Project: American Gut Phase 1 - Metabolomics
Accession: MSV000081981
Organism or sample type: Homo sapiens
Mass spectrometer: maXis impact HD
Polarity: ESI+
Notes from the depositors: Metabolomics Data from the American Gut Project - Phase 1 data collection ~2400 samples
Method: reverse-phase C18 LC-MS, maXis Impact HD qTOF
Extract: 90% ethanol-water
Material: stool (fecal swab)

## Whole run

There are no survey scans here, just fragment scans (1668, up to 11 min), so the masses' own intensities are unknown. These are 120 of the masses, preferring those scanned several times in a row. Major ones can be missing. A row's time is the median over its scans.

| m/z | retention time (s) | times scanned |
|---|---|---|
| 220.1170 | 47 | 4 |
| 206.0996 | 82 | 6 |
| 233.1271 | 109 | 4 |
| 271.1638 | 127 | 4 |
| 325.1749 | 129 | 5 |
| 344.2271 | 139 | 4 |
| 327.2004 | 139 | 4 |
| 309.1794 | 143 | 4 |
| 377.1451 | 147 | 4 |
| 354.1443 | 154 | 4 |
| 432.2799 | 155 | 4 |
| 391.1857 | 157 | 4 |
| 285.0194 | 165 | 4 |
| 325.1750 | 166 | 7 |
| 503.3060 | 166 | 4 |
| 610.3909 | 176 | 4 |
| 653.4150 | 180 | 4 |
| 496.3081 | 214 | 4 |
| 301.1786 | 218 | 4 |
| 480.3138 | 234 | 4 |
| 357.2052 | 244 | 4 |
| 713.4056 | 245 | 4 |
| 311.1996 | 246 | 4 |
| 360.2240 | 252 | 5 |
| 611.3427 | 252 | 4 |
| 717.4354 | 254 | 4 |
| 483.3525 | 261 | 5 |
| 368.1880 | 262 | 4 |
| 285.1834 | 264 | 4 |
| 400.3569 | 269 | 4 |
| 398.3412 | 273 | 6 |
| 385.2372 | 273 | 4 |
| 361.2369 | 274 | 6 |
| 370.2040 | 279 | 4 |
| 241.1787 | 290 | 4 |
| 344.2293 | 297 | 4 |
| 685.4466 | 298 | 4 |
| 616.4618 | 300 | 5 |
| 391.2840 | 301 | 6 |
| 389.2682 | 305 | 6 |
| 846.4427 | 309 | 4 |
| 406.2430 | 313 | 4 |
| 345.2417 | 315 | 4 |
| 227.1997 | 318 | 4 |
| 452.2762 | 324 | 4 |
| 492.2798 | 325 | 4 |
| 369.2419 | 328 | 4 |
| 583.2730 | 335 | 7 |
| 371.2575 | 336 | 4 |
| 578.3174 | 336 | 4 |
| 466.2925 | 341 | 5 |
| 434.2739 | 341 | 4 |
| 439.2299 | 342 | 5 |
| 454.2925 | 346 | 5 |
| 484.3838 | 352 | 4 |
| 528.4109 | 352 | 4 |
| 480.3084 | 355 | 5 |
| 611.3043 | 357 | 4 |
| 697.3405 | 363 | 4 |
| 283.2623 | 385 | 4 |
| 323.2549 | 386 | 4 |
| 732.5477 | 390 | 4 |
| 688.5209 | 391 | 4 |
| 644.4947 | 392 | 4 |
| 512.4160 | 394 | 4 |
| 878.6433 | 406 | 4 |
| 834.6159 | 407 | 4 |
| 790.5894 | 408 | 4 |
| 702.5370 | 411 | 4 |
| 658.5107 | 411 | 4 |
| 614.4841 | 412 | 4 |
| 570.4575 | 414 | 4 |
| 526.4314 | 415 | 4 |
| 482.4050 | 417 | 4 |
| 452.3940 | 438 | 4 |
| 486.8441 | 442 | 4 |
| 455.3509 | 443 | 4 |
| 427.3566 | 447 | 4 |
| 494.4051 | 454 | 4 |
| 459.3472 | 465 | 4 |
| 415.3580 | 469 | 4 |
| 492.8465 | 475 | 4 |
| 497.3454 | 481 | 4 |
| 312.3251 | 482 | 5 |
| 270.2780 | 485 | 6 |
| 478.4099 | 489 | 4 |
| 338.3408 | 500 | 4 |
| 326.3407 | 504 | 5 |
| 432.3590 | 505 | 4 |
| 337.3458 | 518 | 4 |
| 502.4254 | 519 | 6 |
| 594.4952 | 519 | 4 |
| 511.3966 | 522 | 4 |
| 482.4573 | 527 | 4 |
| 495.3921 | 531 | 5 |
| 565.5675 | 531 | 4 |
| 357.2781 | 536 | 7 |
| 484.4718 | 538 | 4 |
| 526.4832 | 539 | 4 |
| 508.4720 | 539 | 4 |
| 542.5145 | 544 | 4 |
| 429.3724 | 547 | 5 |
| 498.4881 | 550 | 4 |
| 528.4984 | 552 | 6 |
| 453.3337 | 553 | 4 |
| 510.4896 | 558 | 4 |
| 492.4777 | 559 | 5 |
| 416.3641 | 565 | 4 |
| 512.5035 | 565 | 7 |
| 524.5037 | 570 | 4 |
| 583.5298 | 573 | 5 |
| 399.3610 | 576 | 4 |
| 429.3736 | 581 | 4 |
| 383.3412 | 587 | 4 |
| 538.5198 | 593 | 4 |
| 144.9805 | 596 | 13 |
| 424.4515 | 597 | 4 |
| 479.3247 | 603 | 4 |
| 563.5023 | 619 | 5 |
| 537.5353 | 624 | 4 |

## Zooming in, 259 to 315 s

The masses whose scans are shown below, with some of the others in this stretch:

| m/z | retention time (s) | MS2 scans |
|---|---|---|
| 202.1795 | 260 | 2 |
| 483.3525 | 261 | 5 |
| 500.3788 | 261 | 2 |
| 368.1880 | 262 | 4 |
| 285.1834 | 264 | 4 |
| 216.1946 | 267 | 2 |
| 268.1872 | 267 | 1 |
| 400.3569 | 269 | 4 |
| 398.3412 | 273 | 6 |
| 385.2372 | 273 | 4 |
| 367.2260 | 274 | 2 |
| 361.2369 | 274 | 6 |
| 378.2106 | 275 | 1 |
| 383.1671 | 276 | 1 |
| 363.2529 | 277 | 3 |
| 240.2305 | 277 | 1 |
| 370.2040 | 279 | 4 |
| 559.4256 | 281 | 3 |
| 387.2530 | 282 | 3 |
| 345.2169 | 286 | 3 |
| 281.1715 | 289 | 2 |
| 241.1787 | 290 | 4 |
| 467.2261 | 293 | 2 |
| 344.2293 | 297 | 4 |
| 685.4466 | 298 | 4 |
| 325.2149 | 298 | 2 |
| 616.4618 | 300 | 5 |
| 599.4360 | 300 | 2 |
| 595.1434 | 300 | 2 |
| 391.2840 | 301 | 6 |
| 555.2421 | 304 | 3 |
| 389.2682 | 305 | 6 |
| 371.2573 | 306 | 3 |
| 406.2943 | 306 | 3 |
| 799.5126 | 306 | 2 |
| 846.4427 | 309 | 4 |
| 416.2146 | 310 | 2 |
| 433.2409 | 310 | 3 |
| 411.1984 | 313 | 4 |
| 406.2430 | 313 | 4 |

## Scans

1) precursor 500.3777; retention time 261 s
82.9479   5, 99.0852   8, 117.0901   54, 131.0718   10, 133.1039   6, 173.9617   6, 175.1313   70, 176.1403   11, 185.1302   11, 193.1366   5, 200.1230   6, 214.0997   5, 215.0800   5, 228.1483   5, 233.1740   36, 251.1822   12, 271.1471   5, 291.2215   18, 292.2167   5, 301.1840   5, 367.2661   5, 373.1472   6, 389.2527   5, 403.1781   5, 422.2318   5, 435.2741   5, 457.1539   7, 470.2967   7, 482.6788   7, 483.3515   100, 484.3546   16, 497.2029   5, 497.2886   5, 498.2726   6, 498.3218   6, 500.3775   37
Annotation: [M+NH4]+ of C24H50O9; probably PPG (8), CC(O)COC(C)COC(C)COC(C)COC(C)COC(C)COC(C)COC(C)CO or a near isomer. A better scan would help confirm this.
Structure candidates for C24H50O9 [M+NH4]+, most likely first: PPG (8), CC(O)COC(C)COC(C)COC(C)COC(C)COC(C)COC(C)COC(C)CO 33%; something else 67%

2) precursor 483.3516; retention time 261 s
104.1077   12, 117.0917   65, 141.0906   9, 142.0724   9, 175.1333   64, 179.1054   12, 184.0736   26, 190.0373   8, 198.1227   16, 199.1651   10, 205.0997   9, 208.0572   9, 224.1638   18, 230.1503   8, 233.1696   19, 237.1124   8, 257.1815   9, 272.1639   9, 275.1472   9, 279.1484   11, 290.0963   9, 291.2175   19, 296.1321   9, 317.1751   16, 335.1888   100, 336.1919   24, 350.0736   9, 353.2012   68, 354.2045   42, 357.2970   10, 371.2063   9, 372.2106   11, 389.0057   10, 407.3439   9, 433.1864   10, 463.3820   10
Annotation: Elutes with scan 1, and together they fit one molecule, C24H50O9, as [M+NH4]+ there and [M+H]+ here. So this ion is probably C24H51O9+.

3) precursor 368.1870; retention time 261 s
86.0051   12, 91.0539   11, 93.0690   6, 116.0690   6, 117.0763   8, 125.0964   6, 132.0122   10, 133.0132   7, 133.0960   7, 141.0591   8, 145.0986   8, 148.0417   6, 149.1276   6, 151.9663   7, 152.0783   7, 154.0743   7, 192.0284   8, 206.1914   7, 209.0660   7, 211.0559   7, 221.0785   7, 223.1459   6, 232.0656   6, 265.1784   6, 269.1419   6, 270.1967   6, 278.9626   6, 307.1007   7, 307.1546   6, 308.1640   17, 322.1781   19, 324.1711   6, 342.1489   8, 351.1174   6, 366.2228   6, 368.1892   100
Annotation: Ion formula probably C19H30NO4S+. A better scan would help confirm this.

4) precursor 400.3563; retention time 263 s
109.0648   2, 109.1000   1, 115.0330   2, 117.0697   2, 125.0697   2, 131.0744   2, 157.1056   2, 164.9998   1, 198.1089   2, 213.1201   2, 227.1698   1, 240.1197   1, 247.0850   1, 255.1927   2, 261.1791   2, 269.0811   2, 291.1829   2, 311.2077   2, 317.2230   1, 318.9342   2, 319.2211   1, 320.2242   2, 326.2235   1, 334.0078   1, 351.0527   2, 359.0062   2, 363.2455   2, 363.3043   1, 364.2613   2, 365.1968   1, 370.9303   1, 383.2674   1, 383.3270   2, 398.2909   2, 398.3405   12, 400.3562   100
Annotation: Ion formula probably C27H46NO+. A better scan would help confirm this.

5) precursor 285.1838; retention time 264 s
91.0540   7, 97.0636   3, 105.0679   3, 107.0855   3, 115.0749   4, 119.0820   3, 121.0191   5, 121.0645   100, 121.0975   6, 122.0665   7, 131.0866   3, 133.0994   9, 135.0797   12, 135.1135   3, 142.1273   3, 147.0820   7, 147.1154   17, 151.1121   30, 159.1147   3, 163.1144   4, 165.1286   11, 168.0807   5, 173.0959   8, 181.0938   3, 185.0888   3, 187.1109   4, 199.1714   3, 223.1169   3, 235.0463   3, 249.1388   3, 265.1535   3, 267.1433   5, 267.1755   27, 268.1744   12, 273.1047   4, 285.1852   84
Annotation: [M+H]+ of C19H24O2, probably Androsta-1,4-Dien-3,17-Dione, CC12C=CC(=O)C=C1CCC1C2CCC2(C)C(=O)CCC12. Likely class: Steroids and steroid derivatives.
Structure candidates for C19H24O2 [M+H]+, most likely first: Androsta-1,4-Dien-3,17-Dione, CC12C=CC(=O)C=C1CCC1C2CCC2(C)C(=O)CCC12 73%; CC12CCC3C(CCC4=CC(=O)C=CC43C)C1CC(=O)C2 10%; something else 17%

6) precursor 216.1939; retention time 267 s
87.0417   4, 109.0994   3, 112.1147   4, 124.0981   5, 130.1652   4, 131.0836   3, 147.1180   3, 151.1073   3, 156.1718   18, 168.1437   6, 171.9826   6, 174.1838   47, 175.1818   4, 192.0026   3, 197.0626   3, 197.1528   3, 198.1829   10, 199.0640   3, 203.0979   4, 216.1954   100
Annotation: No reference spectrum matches. Formula: undetermined. Precursor loses H2O to 198.1829, C2H2O to 174.1838, C2H4O2 to 156.1718.

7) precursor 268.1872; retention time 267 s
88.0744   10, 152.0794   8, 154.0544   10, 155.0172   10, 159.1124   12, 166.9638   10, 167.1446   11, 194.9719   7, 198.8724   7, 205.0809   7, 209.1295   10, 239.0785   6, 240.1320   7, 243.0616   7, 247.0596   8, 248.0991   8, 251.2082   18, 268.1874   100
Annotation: Ion formula probably C13H27NNaO3+. Another ion of the same compound would help confirm this.

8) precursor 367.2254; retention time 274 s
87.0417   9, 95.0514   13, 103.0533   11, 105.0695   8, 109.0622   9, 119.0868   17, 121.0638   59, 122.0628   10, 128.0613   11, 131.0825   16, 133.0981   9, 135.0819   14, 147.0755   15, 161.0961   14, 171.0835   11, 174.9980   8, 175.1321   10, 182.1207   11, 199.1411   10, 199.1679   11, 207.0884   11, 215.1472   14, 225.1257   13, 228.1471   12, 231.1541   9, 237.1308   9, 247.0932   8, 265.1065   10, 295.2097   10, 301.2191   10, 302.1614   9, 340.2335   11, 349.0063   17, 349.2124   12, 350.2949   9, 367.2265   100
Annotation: Ion formula C24H31O3+; adduct and structure open. A better scan would help confirm this.

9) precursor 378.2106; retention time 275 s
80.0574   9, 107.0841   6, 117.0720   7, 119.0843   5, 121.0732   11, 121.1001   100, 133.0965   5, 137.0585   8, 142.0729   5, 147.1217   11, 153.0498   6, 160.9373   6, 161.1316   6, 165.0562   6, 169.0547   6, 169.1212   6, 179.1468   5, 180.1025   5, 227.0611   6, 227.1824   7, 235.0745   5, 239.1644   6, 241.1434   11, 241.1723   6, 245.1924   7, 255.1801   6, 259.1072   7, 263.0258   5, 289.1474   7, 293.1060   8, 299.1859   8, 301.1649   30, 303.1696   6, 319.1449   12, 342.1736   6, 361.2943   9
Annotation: Ion formula C17H32NO8+; adduct and structure open. A better scan would help confirm this.

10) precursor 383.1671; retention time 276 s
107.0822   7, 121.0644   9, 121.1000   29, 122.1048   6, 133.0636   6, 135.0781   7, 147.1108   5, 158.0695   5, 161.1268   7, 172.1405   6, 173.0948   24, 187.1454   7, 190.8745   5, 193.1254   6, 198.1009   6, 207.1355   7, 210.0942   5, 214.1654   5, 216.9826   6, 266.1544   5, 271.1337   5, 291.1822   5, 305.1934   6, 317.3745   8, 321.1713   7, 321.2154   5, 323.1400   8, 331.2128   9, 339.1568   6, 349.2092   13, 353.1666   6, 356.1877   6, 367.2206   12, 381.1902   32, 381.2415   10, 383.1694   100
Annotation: Ion formula probably C17H28NaO8+. A better scan would help confirm this.

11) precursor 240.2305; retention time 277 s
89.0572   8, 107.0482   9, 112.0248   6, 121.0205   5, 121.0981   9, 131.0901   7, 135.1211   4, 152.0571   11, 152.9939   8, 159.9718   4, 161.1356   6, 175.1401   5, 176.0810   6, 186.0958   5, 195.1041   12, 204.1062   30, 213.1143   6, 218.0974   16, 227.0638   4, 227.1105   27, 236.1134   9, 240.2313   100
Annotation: Ion formula probably C15H30NO+. A better scan would help confirm this.

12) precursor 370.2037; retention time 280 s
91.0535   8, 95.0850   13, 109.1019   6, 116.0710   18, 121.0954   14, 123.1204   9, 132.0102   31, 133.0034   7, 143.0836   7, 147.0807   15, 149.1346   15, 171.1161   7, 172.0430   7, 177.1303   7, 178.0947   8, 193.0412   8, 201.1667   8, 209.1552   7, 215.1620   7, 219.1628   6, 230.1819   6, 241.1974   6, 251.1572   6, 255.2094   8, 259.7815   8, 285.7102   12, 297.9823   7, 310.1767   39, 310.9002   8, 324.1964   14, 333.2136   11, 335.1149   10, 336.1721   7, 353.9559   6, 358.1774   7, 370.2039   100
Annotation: Ion formula probably C19H32NO4S+. A better scan would help confirm this.

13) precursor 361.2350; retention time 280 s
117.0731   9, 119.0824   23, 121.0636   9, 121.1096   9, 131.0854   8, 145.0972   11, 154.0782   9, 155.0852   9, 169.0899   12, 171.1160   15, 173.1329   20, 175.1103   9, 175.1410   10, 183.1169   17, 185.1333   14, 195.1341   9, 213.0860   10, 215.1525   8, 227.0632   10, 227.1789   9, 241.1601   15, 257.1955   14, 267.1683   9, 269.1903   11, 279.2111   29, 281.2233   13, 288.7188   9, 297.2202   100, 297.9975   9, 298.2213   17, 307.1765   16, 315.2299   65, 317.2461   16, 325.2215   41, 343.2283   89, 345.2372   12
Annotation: Ion formula probably C20H34NaO4+.

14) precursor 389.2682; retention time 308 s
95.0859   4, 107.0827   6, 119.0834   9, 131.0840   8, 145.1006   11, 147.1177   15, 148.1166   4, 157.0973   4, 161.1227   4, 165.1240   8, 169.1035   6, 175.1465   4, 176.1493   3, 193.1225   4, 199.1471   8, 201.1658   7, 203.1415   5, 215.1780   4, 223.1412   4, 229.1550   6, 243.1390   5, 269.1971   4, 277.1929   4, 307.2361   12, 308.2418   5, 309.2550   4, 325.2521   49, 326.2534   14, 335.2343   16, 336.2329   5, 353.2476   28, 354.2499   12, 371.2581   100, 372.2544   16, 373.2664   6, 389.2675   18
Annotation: Ion formula C24H37O4+; adduct and structure open. A better scan would help confirm this.
Structure candidates for C24H36O4 [M+H]+, most likely first: 3,12-Diketocholanic acid, CC(CCC(=O)O)C1CCC2C3CCC4CC(=O)CCC4(C)C3CC(=O)C12C 9%; 7,12-Dioxo-5beta-cholan-24-oic acid, CC(CCC(=O)O)C1CCC2C3C(=O)CC4CCCCC4(C)C3CC(=O)C12C 3%; something else 88%

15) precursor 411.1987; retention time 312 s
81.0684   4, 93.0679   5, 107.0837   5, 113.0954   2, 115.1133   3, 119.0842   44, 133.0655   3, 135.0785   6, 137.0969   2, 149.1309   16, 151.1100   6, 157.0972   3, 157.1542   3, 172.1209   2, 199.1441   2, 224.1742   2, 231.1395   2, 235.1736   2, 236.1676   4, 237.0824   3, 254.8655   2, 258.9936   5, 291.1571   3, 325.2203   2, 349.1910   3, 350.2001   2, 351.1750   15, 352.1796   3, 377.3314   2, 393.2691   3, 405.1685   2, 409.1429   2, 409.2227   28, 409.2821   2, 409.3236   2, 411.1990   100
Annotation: Ion formula probably C19H32NaO8+. A better scan would help confirm this.

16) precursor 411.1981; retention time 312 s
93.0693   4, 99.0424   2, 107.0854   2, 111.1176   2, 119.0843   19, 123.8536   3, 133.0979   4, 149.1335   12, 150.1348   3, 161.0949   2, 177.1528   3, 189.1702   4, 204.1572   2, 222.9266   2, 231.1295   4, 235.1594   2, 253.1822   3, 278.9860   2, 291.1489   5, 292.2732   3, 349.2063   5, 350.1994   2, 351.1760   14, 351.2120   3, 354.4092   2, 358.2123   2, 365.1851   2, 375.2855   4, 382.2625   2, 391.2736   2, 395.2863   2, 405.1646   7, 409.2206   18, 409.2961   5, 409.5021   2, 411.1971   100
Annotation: Ion formula probably C19H32NaO8+.

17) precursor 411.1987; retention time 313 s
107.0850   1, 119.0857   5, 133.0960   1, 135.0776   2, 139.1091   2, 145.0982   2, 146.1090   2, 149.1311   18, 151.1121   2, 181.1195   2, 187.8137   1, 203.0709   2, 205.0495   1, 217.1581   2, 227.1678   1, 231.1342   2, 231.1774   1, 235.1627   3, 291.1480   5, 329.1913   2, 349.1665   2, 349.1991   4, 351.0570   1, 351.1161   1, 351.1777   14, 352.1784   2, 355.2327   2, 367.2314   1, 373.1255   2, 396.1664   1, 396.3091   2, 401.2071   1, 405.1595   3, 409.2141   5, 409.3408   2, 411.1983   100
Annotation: Ion formula probably C19H32NaO8+.

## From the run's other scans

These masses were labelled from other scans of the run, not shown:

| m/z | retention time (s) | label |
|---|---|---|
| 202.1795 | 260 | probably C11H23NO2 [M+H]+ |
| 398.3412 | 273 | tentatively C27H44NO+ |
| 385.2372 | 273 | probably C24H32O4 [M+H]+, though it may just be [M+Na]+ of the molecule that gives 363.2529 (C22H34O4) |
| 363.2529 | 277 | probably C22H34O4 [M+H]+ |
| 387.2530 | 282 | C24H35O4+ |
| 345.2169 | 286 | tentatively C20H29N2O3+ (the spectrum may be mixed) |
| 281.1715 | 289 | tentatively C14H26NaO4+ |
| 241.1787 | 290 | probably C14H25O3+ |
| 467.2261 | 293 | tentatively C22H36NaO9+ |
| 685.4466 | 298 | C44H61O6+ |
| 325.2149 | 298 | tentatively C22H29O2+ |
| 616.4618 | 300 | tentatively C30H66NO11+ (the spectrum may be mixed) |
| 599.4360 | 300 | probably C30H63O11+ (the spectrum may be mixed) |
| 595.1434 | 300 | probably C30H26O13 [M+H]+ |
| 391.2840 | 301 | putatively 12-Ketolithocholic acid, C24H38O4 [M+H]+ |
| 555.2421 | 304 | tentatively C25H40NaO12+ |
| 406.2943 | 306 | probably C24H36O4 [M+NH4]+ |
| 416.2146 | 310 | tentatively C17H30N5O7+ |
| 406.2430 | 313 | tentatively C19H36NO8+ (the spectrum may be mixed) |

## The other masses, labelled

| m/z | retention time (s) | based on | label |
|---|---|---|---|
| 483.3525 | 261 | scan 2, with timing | probably [M+H]+ of the molecule that gives 500.3788 (likely PPG (8) or an isomer), usually a lab contaminant |
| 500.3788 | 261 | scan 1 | likely PPG (8) or an isomer, C24H50O9 [M+NH4]+, usually a lab contaminant |
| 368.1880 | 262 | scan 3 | tentatively C19H30NO4S+ |
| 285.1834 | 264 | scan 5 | likely Androsta-1,4-Dien-3,17-Dione, C19H24O2 [M+H]+ |
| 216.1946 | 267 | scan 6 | unlabelled |
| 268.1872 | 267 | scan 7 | tentatively C13H27NNaO3+ |
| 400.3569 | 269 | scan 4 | tentatively C27H46NO+ |
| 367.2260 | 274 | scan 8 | probably C24H31O3+ |
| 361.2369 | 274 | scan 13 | tentatively C20H34NaO4+ |
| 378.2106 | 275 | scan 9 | probably C17H32NO8+ |
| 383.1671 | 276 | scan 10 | tentatively C17H28NaO8+ |
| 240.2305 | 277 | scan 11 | tentatively C15H30NO+ |
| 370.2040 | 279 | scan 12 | tentatively C19H32NO4S+ |
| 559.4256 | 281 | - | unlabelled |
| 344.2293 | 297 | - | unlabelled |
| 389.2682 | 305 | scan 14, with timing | probably [M+H]+ of the molecule that gives 406.2943 (C24H36O4) |
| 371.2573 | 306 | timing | probably [M+H-H2O]+ of the molecule that gives 406.2943 (C24H36O4) |
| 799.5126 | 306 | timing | probably [2M+Na]+ of the molecule that gives 406.2943 (C24H36O4) |
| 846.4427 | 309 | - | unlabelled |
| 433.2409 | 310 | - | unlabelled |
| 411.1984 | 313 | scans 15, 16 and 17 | tentatively C19H32NaO8+ |

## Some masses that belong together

- At 261 s, 2 masses probably come from one molecule, likely PPG (8) or an isomer (C24H50O9), usually a lab contaminant: 500.3788 [M+NH4]+ and 483.3525 [M+H]+.
- At 306 s, 4 masses probably come from one molecule, C24H36O4: 406.2943 [M+NH4]+, 389.2682 [M+H]+, 371.2573 [M+H-H2O]+ and 799.5126 [2M+Na]+.